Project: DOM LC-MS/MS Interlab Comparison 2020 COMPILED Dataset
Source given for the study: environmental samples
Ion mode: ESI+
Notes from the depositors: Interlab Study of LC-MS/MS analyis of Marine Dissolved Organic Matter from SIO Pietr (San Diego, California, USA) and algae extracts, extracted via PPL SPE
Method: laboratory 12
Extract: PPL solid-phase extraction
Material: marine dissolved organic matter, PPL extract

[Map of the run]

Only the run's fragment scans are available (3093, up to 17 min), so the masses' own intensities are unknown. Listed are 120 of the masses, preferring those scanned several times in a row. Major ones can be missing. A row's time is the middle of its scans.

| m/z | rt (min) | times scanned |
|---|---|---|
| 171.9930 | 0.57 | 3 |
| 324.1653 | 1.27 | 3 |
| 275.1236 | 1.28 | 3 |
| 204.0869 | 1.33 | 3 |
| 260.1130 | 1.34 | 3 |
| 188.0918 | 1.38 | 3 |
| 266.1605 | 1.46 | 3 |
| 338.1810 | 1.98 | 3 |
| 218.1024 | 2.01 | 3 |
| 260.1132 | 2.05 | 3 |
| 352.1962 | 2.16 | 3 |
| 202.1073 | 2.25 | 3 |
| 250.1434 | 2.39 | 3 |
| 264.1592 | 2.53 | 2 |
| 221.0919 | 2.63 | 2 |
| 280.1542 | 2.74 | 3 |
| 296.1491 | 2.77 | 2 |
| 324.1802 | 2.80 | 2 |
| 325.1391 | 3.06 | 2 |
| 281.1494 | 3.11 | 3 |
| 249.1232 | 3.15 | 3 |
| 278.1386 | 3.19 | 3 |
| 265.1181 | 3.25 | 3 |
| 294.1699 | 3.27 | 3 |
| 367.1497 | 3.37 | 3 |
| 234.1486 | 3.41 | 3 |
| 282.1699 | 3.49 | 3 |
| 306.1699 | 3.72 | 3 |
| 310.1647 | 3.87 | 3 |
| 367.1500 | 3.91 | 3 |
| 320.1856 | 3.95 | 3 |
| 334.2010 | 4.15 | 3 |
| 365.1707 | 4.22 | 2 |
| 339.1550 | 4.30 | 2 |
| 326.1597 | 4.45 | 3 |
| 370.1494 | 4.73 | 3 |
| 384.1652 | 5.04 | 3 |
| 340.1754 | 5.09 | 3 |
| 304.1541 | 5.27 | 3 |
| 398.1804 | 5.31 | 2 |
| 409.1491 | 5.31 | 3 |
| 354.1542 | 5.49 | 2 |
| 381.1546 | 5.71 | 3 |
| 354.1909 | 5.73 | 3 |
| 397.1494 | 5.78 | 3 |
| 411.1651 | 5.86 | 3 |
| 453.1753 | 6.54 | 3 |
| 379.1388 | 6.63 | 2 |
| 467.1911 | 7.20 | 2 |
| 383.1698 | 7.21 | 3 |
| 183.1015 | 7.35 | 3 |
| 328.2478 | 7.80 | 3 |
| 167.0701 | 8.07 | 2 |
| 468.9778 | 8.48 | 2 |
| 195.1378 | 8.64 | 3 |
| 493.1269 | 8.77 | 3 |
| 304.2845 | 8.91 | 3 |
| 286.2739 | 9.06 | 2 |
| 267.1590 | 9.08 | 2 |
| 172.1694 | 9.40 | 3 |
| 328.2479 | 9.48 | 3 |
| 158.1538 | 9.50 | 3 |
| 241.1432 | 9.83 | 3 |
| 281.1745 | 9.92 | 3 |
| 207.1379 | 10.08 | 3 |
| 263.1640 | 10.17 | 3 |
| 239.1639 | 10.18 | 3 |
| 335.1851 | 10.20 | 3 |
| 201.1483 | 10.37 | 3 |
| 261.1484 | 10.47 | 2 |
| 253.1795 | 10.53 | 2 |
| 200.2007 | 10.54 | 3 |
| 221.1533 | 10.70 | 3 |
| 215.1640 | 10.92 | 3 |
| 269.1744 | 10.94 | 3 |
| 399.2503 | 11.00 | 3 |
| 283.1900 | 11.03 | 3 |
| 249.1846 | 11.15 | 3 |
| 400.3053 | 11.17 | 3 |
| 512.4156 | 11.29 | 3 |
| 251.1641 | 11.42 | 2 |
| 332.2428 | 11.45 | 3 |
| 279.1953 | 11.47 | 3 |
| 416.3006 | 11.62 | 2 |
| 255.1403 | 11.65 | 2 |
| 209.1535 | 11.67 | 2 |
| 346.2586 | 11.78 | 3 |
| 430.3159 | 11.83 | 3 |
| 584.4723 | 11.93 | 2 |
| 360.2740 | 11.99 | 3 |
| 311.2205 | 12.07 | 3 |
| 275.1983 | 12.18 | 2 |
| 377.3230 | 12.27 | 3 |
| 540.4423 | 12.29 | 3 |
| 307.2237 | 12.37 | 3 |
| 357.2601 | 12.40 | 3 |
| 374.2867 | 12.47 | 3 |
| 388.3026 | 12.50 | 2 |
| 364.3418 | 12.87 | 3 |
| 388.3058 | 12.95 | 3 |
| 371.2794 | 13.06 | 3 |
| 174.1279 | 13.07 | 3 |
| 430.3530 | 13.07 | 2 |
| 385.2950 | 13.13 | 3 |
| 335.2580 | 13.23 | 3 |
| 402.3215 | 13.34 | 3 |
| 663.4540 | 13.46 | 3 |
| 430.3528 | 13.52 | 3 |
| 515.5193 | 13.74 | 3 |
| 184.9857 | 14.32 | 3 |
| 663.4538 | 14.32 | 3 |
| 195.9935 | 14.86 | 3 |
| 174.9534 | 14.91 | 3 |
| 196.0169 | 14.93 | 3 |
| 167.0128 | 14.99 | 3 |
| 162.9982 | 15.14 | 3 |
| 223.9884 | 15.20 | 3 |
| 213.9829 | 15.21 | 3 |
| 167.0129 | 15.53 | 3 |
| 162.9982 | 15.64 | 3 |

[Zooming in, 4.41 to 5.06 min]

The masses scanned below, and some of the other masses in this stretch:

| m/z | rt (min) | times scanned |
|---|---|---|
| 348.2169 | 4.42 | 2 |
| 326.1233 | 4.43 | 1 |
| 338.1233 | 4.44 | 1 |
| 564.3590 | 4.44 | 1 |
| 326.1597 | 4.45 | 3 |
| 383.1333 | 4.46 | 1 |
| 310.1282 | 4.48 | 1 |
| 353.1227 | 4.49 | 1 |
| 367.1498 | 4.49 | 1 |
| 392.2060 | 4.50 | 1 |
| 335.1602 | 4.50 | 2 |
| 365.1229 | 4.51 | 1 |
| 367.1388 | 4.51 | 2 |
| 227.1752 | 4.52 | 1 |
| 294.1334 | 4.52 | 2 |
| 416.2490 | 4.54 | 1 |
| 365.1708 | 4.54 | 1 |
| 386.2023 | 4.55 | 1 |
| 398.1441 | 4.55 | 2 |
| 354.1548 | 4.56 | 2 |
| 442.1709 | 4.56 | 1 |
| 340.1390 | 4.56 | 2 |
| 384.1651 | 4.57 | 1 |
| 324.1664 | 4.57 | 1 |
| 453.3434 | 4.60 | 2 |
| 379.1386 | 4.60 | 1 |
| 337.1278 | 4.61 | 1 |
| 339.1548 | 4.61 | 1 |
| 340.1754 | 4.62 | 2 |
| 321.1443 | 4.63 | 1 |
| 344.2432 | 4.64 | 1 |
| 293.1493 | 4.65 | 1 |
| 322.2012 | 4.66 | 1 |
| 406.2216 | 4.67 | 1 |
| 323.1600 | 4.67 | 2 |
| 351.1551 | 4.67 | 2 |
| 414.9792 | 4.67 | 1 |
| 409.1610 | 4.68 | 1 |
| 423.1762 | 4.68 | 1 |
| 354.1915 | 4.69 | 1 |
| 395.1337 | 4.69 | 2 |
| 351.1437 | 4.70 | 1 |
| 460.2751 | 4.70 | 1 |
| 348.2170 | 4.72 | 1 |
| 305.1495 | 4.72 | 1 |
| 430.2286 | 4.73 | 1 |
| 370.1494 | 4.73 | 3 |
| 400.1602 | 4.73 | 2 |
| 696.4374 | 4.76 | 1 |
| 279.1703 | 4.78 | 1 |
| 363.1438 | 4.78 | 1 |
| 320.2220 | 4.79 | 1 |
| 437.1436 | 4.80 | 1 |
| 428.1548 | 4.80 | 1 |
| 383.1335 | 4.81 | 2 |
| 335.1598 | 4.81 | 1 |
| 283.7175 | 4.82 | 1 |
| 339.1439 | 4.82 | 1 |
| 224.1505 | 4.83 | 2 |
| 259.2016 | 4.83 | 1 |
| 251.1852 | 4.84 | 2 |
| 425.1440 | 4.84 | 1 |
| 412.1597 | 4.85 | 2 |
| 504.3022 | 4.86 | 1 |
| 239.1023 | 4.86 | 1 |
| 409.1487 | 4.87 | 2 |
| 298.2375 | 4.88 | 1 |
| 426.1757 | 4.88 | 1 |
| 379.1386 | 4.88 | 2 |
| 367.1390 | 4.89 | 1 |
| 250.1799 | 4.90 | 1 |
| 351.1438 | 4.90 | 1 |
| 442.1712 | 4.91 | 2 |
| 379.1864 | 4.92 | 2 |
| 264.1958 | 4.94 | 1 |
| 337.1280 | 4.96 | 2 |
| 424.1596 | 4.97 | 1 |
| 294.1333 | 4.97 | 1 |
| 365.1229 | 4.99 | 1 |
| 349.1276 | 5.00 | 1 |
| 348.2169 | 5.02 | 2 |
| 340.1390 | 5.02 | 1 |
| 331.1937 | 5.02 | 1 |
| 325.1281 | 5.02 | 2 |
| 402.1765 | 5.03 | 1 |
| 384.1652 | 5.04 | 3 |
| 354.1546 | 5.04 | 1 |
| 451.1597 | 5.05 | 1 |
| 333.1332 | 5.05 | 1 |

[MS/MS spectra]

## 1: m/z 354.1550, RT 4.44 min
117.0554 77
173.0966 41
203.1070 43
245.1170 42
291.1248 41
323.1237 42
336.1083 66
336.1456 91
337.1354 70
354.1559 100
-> The ion is C17H24NO7+. Confidence 1.00.
Fragment ions:
  354.1559 = precursor
  336.1456 = C17H22NO6+
  291.1248 = C16H19O5+
  203.1070 = C13H15O2+
  173.0966 = C12H13O+
  117.0554 = C5H9O3+

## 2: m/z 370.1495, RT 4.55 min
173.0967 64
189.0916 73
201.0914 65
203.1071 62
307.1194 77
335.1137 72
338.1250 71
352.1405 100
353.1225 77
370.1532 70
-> The ion is C17H24NO8+. Confidence 1.00.
Fragment ions:
  370.1532 = precursor
  352.1405 = C17H22NO7+
  338.1250 = C16H20NO7+
  335.1137 = C17H19O7+
  307.1194 = C16H19O6+
  203.1071 = C13H15O2+
  201.0914 = C13H13O2+
  189.0916 = C12H13O2+
  173.0967 = C12H13O+

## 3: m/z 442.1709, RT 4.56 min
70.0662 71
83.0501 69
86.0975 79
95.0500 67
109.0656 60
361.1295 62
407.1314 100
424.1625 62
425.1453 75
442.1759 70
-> The ion is C20H28NO10+. Confidence 1.00.
Fragment ions:
  442.1759 = precursor
  425.1453 = C20H25O10+
  424.1625 = C20H26NO9+
  361.1295 = C19H21O7+
  109.0656 = C7H9O+
  95.0500 = C6H7O+
  83.0501 = C5H7O+

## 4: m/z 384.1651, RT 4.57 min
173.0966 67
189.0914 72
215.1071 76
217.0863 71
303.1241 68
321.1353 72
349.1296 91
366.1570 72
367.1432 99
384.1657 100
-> The ion is C18H26NO8+. Confidence 1.00.
Fragment ions:
  384.1657 = precursor
  366.1570 = C18H24NO7+
  349.1296 = C18H21O7+
  321.1353 = C17H21O6+
  303.1241 = C17H19O5+
  217.0863 = C13H13O3+
  215.1071 = C14H15O2+
  189.0914 = C12H13O2+
  173.0966 = C12H13O+

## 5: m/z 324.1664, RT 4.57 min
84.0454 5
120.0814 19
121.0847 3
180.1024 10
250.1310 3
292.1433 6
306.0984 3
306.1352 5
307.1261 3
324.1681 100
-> By mass alone: 120.0814 C8H10N+, 84.0454 C4H6NO+.

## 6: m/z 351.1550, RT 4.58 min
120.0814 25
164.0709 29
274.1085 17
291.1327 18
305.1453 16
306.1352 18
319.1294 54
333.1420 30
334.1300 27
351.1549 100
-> Tentative composition C17H23N2O6+. Confidence 0.67.
Fragment ions:
  351.1549 = precursor
  334.1300 = C17H20NO6+
  319.1294 = C16H19N2O5+
  306.1352 = C16H20NO5+
  274.1085 = C15H16NO4+
  164.0709 = C9H10NO2+
  120.0814 = C8H10N+

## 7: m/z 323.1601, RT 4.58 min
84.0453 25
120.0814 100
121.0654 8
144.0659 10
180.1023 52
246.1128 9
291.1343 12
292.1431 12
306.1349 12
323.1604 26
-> C16H23N2O5+; most likely C16H22N2O5 as [M+H]+. No structure assigned. Confidence 0.95. Class: Carboxylic acids and derivatives.
Possible structures for C16H22N2O5 [M+H]+ (probability):
  COC(=O)C(N)CCC(=O)NC(Cc1ccccc1)C(=O)OC (in silico) (19%)
  not listed (81%)
Fragment ions:
  323.1604 = precursor
  306.1349 = C16H20NO5+
  292.1431 = C15H20N2O4+•
  291.1343 = C15H19N2O4+
  246.1128 = C14H16NO3+
  180.1023 = C10H14NO2+
  144.0659 = C6H10NO3+
  121.0654 = C8H9O+
  120.0814 = C8H10N+
  84.0453 = C4H6NO+

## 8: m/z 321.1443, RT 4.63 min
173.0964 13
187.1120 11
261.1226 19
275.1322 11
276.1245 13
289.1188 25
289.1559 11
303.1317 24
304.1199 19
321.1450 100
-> Tentative composition C16H21N2O5+. Confidence 0.87.
Fragment ions:
  321.1450 = precursor
  304.1199 = C16H18NO5+
  289.1188 = C15H17N2O4+
  276.1245 = C15H18NO4+
  187.1120 = C13H15O+
  173.0964 = C12H13O+

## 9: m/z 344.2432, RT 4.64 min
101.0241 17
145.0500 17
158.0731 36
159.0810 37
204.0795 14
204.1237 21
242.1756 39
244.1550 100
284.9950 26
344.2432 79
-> Tentative composition C18H34NO5+. Confidence 0.75.
Fragment ions:
  344.2432 = precursor
  244.1550 = C12H22NO4+
  242.1756 = C13H24NO3+
  204.1237 = C9H18NO4+
  159.0810 = C11H11O+
  158.0731 = C11H10O+•
  145.0500 = C6H9O4+
  101.0241 = C4H5O3+

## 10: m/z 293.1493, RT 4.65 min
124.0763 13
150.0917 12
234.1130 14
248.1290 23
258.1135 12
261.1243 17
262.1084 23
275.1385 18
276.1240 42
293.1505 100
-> C15H21N2O4+; most likely C15H20N2O4 as [M+H]+. No structure assigned. Confidence 0.84.
Possible structures for C15H20N2O4 [M+H]+ (probability):
  Epiderstatin, CC1CC(C)C(O)=NC1=CC(=O)CC1CC(=O)N=C(O)C1 (7%)
  Bripiodionen, CC(C)C1OC(=C2C(=O)C(CC(N)=O)N=C2O)C=CC1C (7%)
  not listed (86%)
Fragment ions:
  293.1505 = precursor
  276.1240 = C15H18NO4+
  262.1084 = C14H16NO4+
  261.1243 = C14H17N2O3+
  258.1135 = C15H16NO3+
  248.1290 = C14H18NO3+
  234.1130 = C13H16NO3+
  150.0917 = C9H12NO+
  124.0763 = C7H10NO+

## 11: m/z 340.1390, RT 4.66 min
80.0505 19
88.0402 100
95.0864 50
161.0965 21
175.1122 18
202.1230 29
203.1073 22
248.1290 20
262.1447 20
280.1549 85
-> The ion is C16H22NO7+. Confidence 0.99.
Fragment ions:
  262.1447 = C15H20NO3+
  248.1290 = C14H18NO3+
  203.1073 = C13H15O2+
  202.1230 = C13H16NO+
  175.1122 = C12H15O+
  161.0965 = C11H13O+
  95.0864 = C7H11+
  88.0402 = C3H6NO2+
  80.0505 = C5H6N+

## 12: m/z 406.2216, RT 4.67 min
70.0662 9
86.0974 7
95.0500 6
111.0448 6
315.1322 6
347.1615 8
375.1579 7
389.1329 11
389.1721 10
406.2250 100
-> Tentative composition C22H32NO6+. Confidence 0.90.
Fragment ions:
  406.2250 = precursor
  111.0448 = C6H7O2+
  95.0500 = C6H7O+

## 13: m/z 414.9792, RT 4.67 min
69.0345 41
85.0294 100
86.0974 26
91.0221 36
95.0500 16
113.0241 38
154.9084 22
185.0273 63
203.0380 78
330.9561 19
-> By mass alone: 113.0241 C5H5O3+, 95.0500 C6H7O+, 86.0974 C5H12N+, 85.0294 C4H5O2+.

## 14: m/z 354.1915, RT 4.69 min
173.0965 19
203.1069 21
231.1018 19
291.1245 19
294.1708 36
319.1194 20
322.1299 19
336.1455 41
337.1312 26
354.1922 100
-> Probably not a sample metabolite as such: calcium adduct ion, CaC12H32N3O6+. Confidence 0.63.

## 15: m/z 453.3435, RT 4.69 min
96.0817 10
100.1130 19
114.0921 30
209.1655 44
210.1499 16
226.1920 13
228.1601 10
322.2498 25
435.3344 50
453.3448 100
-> The ion is C24H45N4O4+. Confidence 0.99.
Fragment ions:
  453.3448 = precursor
  435.3344 = C24H43N4O3+
  322.2498 = C18H32N3O2+
  228.1601 = C12H22NO3+
  226.1920 = C12H24N3O+
  210.1499 = C12H20NO2+
  209.1655 = C12H21N2O+
  114.0921 = C6H12NO+
  100.1130 = C6H14N+
  96.0817 = C6H10N+

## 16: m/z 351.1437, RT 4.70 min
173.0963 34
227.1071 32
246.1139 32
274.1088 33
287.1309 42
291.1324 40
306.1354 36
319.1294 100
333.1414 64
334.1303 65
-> No annotation.

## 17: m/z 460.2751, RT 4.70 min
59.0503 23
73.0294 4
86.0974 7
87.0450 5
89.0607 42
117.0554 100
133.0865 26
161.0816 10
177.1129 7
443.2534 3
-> Likely COC(=O)COCCOCCOCCOCCOCCOCCOCCOCCO (C19H38O11, [M+NH4]+). Confidence 0.71.
Possible structures for C19H38O11 [M+NH4]+ (probability):
  COC(=O)COCCOCCOCCOCCOCCOCCOCCOCCO (71%)
  O=C(O)CCOCCOCCOCCOCCOCCOCCOCCOCCO (5%)
  not listed (24%)
Fragment ions:
  177.1129 = C8H17O4+
  161.0816 = C7H13O4+
  117.0554 = C5H9O3+
  89.0607 = C4H9O2+
  87.0450 = C4H7O2+
  59.0503 = C3H7O+

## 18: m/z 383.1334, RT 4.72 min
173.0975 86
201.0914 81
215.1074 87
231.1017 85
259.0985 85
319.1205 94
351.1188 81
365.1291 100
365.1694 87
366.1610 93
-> C18H23O9+; most likely C18H22O9 as [M+H]+. No structure assigned. Confidence 0.92.
Fragment ions:
  259.0985 = C15H15O4+
  231.1017 = C14H15O3+
  215.1074 = C14H15O2+
  201.0914 = C13H13O2+
  173.0975 = C12H13O+

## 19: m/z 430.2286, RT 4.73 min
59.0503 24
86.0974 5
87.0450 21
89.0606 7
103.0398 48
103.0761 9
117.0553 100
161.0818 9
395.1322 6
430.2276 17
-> Tentatively COC(=O)COCCOCCOCCOCCOCCOCCOCC(=O)O (C17H32O11, [M+NH4]+). Confidence 0.53.
Possible structures for C17H32O11 [M+NH4]+ (probability):
  COC(=O)COCCOCCOCCOCCOCCOCCOCC(=O)O (53%)
  not listed (47%)
Fragment ions:
  430.2276 = precursor
  161.0818 = C7H13O4+
  117.0553 = C5H9O3+
  103.0761 = C5H11O2+
  103.0398 = C4H7O3+
  89.0606 = C4H9O2+
  87.0450 = C4H7O2+
  59.0503 = C3H7O+

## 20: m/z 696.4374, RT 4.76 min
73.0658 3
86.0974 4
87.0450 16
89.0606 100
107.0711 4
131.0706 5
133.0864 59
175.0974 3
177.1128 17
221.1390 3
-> Likely HO-PEG15-OH, OCCOCCOCCOCCOCCOCCOCCOCCOCCOCCOCCOCCOCCOCCOCCO (C30H62O16, [M+NH4]+). Confidence 0.88. Class: Organooxygen compounds.
Possible structures for C30H62O16 [M+NH4]+ (probability):
  HO-PEG15-OH, OCCOCCOCCOCCOCCOCCOCCOCCOCCOCCOCCOCCOCCOCCOCCO (88%)
  not listed (12%)
Fragment ions:
  177.1128 = C8H17O4+
  131.0706 = C6H11O3+
  107.0711 = C4H11O3+
  89.0606 = C4H9O2+
  87.0450 = C4H7O2+

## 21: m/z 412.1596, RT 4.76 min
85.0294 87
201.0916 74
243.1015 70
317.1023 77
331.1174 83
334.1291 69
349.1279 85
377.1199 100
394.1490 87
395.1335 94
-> The ion is C19H26NO9+. Confidence 0.98.
Fragment ions:
  334.1291 = C17H20NO6+
  317.1023 = C17H17O6+
  201.0916 = C13H13O2+
  85.0294 = C4H5O2+

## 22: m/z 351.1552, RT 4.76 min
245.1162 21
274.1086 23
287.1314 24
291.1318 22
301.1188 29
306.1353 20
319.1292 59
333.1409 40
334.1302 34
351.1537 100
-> Losses from the precursor: NH3 to 334.1302, CH3NO to 306.1353.

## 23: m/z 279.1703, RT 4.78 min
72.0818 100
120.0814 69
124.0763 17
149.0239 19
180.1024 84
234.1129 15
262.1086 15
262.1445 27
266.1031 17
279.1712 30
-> Tentatively COC(=O)C(Cc1ccccc1)NC(=O)C(N)C(C)C or a related isomer (C15H22N2O3, [M+H]+). Confidence 0.64.
Fragment ions:
  279.1712 = precursor
  262.1445 = C15H20NO3+
  234.1129 = C13H16NO3+
  180.1024 = C10H14NO2+
  149.0239 = C8H5O3+
  124.0763 = C7H10NO+
  120.0814 = C8H10N+
  72.0818 = C4H10N+

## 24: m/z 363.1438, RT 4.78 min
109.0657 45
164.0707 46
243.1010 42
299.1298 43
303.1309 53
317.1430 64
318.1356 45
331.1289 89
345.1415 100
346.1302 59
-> C19H23O7+; most likely C19H22O7 as [M+H]+. No structure assigned. Confidence 0.96.
Possible structures for C19H22O7 [M+H]+ (probability):
  Nagilactone C, CC(C)c1oc(=O)cc2c1C(O)C1OC(=O)C3(C)C(O)C4OC4C2(C)C13 (10%)
  not listed (90%)
Fragment ions:
  299.1298 = C18H19O4+
  109.0657 = C7H9O+

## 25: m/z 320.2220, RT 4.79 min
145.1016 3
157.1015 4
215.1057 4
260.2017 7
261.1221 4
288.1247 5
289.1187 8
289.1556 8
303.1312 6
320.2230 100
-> Tentative composition C19H30NO3+.

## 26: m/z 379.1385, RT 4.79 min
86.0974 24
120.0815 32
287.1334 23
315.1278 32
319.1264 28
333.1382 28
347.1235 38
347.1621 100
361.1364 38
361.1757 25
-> By mass alone: 120.0815 C8H10N+, 86.0974 C5H12N+.

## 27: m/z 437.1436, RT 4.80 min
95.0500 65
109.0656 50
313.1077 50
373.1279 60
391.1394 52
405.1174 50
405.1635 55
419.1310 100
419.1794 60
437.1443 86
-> C21H25O10+; most likely C21H24O10 as [M+H]+. No structure assigned. Confidence 0.91.
Fragment ions:
  437.1443 = precursor
  391.1394 = C20H23O8+
  313.1077 = C18H17O5+
  109.0656 = C7H9O+
  95.0500 = C6H7O+

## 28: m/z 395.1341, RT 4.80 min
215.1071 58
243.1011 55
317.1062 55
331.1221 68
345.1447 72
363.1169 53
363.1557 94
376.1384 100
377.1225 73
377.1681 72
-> The ion is C19H23O9+. A better scan would help confirm this.

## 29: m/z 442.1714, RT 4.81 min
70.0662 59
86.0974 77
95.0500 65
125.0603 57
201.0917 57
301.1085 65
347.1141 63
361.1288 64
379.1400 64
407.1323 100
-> Tentative composition C20H28NO10+. Another ion of the same compound would help confirm this. Confidence 0.57.
Fragment ions:
  379.1400 = C19H23O8+
  361.1288 = C19H21O7+
  347.1141 = C18H19O7+
  301.1085 = C17H17O5+
  201.0917 = C13H13O2+
  125.0603 = C7H9O2+
  95.0500 = C6H7O+

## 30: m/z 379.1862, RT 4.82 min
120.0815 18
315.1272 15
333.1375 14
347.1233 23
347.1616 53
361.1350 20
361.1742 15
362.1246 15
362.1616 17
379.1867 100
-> Losses from the precursor: NH3 to 362.1616, CH4O to 347.1616. By mass alone: 120.0815 C8H10N+.

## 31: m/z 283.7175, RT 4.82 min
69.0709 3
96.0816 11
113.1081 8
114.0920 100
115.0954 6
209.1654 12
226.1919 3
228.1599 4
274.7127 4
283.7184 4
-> Not annotated.

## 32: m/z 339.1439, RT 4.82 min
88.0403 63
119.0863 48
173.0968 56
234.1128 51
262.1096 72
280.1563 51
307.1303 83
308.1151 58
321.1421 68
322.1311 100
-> Tentative composition C17H23O7+.

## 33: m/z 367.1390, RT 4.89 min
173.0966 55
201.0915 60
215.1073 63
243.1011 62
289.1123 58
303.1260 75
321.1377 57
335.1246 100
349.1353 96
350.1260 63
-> Tentative composition C18H23O8+. A better scan would help confirm this.

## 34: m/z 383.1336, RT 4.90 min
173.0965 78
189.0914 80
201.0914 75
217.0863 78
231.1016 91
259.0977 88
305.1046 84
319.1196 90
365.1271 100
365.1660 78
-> C18H23O9+; most likely C18H22O9 as [M+H]+. No structure assigned. Confidence 0.92.
Fragment ions:
  319.1196 = C17H19O6+
  305.1046 = C16H17O6+
  259.0977 = C15H15O4+
  217.0863 = C13H13O3+
  201.0914 = C13H13O2+
  189.0914 = C12H13O2+
  173.0965 = C12H13O+

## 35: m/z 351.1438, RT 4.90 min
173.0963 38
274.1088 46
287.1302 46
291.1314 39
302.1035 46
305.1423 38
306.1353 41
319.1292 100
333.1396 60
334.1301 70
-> Losses from the precursor: CH2O2 + H2O to 287.1302.

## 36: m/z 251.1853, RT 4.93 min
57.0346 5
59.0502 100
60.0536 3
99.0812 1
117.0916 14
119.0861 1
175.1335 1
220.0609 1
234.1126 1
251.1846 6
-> Tentative composition C12H27O5+. This spectrum alone may not be enough to confirm it. Confidence 0.76.
Possible structures for C12H26O5 [M+H]+ (probability):
  Tetrapropylene glycol, CC(O)COC(C)COC(C)COC(C)CO (21%)
  not listed (79%)
Fragment ions:
  251.1846 = precursor
  117.0916 = C6H13O2+
  59.0502 = C3H7O+
  57.0346 = C3H5O+

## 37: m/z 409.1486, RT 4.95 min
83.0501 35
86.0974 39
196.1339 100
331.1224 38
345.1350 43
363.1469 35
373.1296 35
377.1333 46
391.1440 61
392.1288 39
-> Losses from the precursor: 2 H2O to 373.1296, CH2O2 + H2O to 345.1350. By mass alone: 86.0974 C5H12N+, 83.0501 C5H7O+.

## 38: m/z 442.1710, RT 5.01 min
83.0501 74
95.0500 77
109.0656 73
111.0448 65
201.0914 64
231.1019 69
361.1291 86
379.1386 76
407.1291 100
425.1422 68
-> Tentative composition C20H28NO10+. A better scan would help confirm this. Confidence 0.76.
Fragment ions:
  361.1291 = C19H21O7+
  231.1019 = C14H15O3+
  201.0914 = C13H13O2+
  111.0448 = C6H7O2+
  109.0656 = C7H9O+
  95.0500 = C6H7O+
  83.0501 = C5H7O+

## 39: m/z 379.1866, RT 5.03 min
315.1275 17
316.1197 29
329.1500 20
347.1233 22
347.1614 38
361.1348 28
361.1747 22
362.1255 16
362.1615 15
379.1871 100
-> Losses from the precursor: NH3 to 362.1615, CH4O to 347.1614.

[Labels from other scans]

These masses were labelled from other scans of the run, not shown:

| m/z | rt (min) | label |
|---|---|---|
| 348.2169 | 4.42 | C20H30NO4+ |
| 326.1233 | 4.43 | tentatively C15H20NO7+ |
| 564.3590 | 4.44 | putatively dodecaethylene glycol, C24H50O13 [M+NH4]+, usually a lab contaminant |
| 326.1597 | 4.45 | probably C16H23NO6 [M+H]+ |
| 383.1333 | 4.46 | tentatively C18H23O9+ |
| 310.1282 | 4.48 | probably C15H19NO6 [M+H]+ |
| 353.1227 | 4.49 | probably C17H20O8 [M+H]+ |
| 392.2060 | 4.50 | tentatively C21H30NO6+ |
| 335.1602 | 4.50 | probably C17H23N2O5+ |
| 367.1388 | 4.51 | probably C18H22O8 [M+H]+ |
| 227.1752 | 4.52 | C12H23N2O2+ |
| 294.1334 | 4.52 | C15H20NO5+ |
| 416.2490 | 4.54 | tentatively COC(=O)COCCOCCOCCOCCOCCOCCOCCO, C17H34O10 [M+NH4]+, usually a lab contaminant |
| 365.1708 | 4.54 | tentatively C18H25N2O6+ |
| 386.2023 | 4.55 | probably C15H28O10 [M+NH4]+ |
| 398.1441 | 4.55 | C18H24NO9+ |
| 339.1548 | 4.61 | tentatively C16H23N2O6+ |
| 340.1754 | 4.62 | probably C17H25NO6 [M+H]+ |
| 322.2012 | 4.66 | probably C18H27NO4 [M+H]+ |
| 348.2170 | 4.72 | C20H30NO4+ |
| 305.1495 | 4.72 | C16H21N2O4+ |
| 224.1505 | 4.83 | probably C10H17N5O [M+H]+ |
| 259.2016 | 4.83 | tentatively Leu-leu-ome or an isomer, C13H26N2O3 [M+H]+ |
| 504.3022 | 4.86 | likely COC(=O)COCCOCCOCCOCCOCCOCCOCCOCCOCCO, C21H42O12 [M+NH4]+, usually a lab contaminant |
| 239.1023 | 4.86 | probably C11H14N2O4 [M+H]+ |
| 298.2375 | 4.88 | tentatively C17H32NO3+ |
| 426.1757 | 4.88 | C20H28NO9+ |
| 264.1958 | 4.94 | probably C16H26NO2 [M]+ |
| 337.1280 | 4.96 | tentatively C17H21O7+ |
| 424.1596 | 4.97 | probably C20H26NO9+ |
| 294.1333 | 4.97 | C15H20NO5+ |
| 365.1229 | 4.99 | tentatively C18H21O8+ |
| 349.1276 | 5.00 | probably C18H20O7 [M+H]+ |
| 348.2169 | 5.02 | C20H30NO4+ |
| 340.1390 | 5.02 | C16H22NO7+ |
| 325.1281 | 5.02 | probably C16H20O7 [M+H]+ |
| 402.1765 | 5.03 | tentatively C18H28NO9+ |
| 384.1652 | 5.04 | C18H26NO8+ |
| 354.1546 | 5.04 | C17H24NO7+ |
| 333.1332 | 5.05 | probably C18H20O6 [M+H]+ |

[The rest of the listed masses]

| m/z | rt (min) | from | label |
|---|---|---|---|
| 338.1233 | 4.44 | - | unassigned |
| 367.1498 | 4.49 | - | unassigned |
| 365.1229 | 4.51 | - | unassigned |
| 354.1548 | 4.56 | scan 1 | C17H24NO7+ |
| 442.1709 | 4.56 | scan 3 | C20H28NO10+ |
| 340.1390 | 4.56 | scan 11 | C16H22NO7+ |
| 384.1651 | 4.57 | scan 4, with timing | probably [M+NH4]+ of the molecule that gives 367.1388 (C18H22O8) |
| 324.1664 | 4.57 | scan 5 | unassigned |
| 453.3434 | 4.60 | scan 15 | C24H45N4O4+ |
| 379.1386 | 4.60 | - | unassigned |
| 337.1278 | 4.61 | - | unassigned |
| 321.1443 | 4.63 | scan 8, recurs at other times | tentatively C16H21N2O5+ (perhaps background, or a peak's tail) |
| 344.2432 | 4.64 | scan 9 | tentatively C18H34NO5+ |
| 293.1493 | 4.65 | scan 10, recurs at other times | probably C15H20N2O4 [M+H]+ (perhaps background, or a peak's tail) |
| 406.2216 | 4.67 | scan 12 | tentatively C22H32NO6+ |
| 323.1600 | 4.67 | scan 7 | probably C16H22N2O5 [M+H]+ |
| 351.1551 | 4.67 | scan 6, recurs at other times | tentatively C17H23N2O6+ (perhaps background, or a peak's tail) |
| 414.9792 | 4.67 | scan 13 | unassigned |
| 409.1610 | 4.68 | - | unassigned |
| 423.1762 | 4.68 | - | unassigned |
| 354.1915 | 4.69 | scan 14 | probably a calcium adduct ion |
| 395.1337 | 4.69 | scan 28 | probably C19H23O9+ |
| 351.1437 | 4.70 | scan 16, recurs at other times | unassigned (perhaps background, or a peak's tail) |
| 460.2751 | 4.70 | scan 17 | likely COC(=O)COCCOCCOCCOCCOCCOCCOCCOCCO, C19H38O11 [M+NH4]+, usually a lab contaminant |
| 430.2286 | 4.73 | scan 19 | tentatively COC(=O)COCCOCCOCCOCCOCCOCCOCC(=O)O, C17H32O11 [M+NH4]+, usually a lab contaminant |
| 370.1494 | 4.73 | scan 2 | C17H24NO8+ |
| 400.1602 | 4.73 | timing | probably [M+NH4]+ of the molecule that gives 383.1335 (C18H22O9) |
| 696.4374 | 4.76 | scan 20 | likely HO-PEG15-OH, C30H62O16 [M+NH4]+, usually a lab contaminant |
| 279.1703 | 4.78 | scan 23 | tentatively COC(=O)C(Cc1ccccc1)NC(=O)C(N)C(C)C or an isomer, C15H22N2O3 [M+H]+ |
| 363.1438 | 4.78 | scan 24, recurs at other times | probably C19H22O7 [M+H]+ (perhaps background, or a peak's tail) |
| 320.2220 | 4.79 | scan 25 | tentatively C19H30NO3+ |
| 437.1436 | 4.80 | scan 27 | probably C21H24O10 [M+H]+ |
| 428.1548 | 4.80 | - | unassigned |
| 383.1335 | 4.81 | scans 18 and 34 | probably C18H22O9 [M+H]+ |
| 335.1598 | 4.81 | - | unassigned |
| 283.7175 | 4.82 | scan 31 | unassigned |
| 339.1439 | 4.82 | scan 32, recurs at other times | tentatively C17H23O7+ (perhaps background, or a peak's tail) |
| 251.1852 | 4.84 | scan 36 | tentatively C12H27O5+ |
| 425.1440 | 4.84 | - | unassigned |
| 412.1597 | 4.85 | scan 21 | C19H26NO9+ |
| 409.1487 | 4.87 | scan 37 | unassigned |
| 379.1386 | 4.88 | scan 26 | unassigned |
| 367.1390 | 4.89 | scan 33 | tentatively C18H23O8+ |
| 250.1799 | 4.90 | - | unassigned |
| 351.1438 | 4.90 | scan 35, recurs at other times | unassigned (perhaps background, or a peak's tail) |
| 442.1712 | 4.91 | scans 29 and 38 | tentatively C20H28NO10+ |
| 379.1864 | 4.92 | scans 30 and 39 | unassigned |
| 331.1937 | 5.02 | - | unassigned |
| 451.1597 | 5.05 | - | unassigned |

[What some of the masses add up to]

- At 4.51 min, 2 masses probably come from one molecule, C18H22O8: 367.1388 [M+H]+ and 384.1651 [M+NH4]+.
- At 4.81 min, 2 masses probably come from one molecule, C18H22O9: 383.1335 [M+H]+ and 400.1602 [M+NH4]+.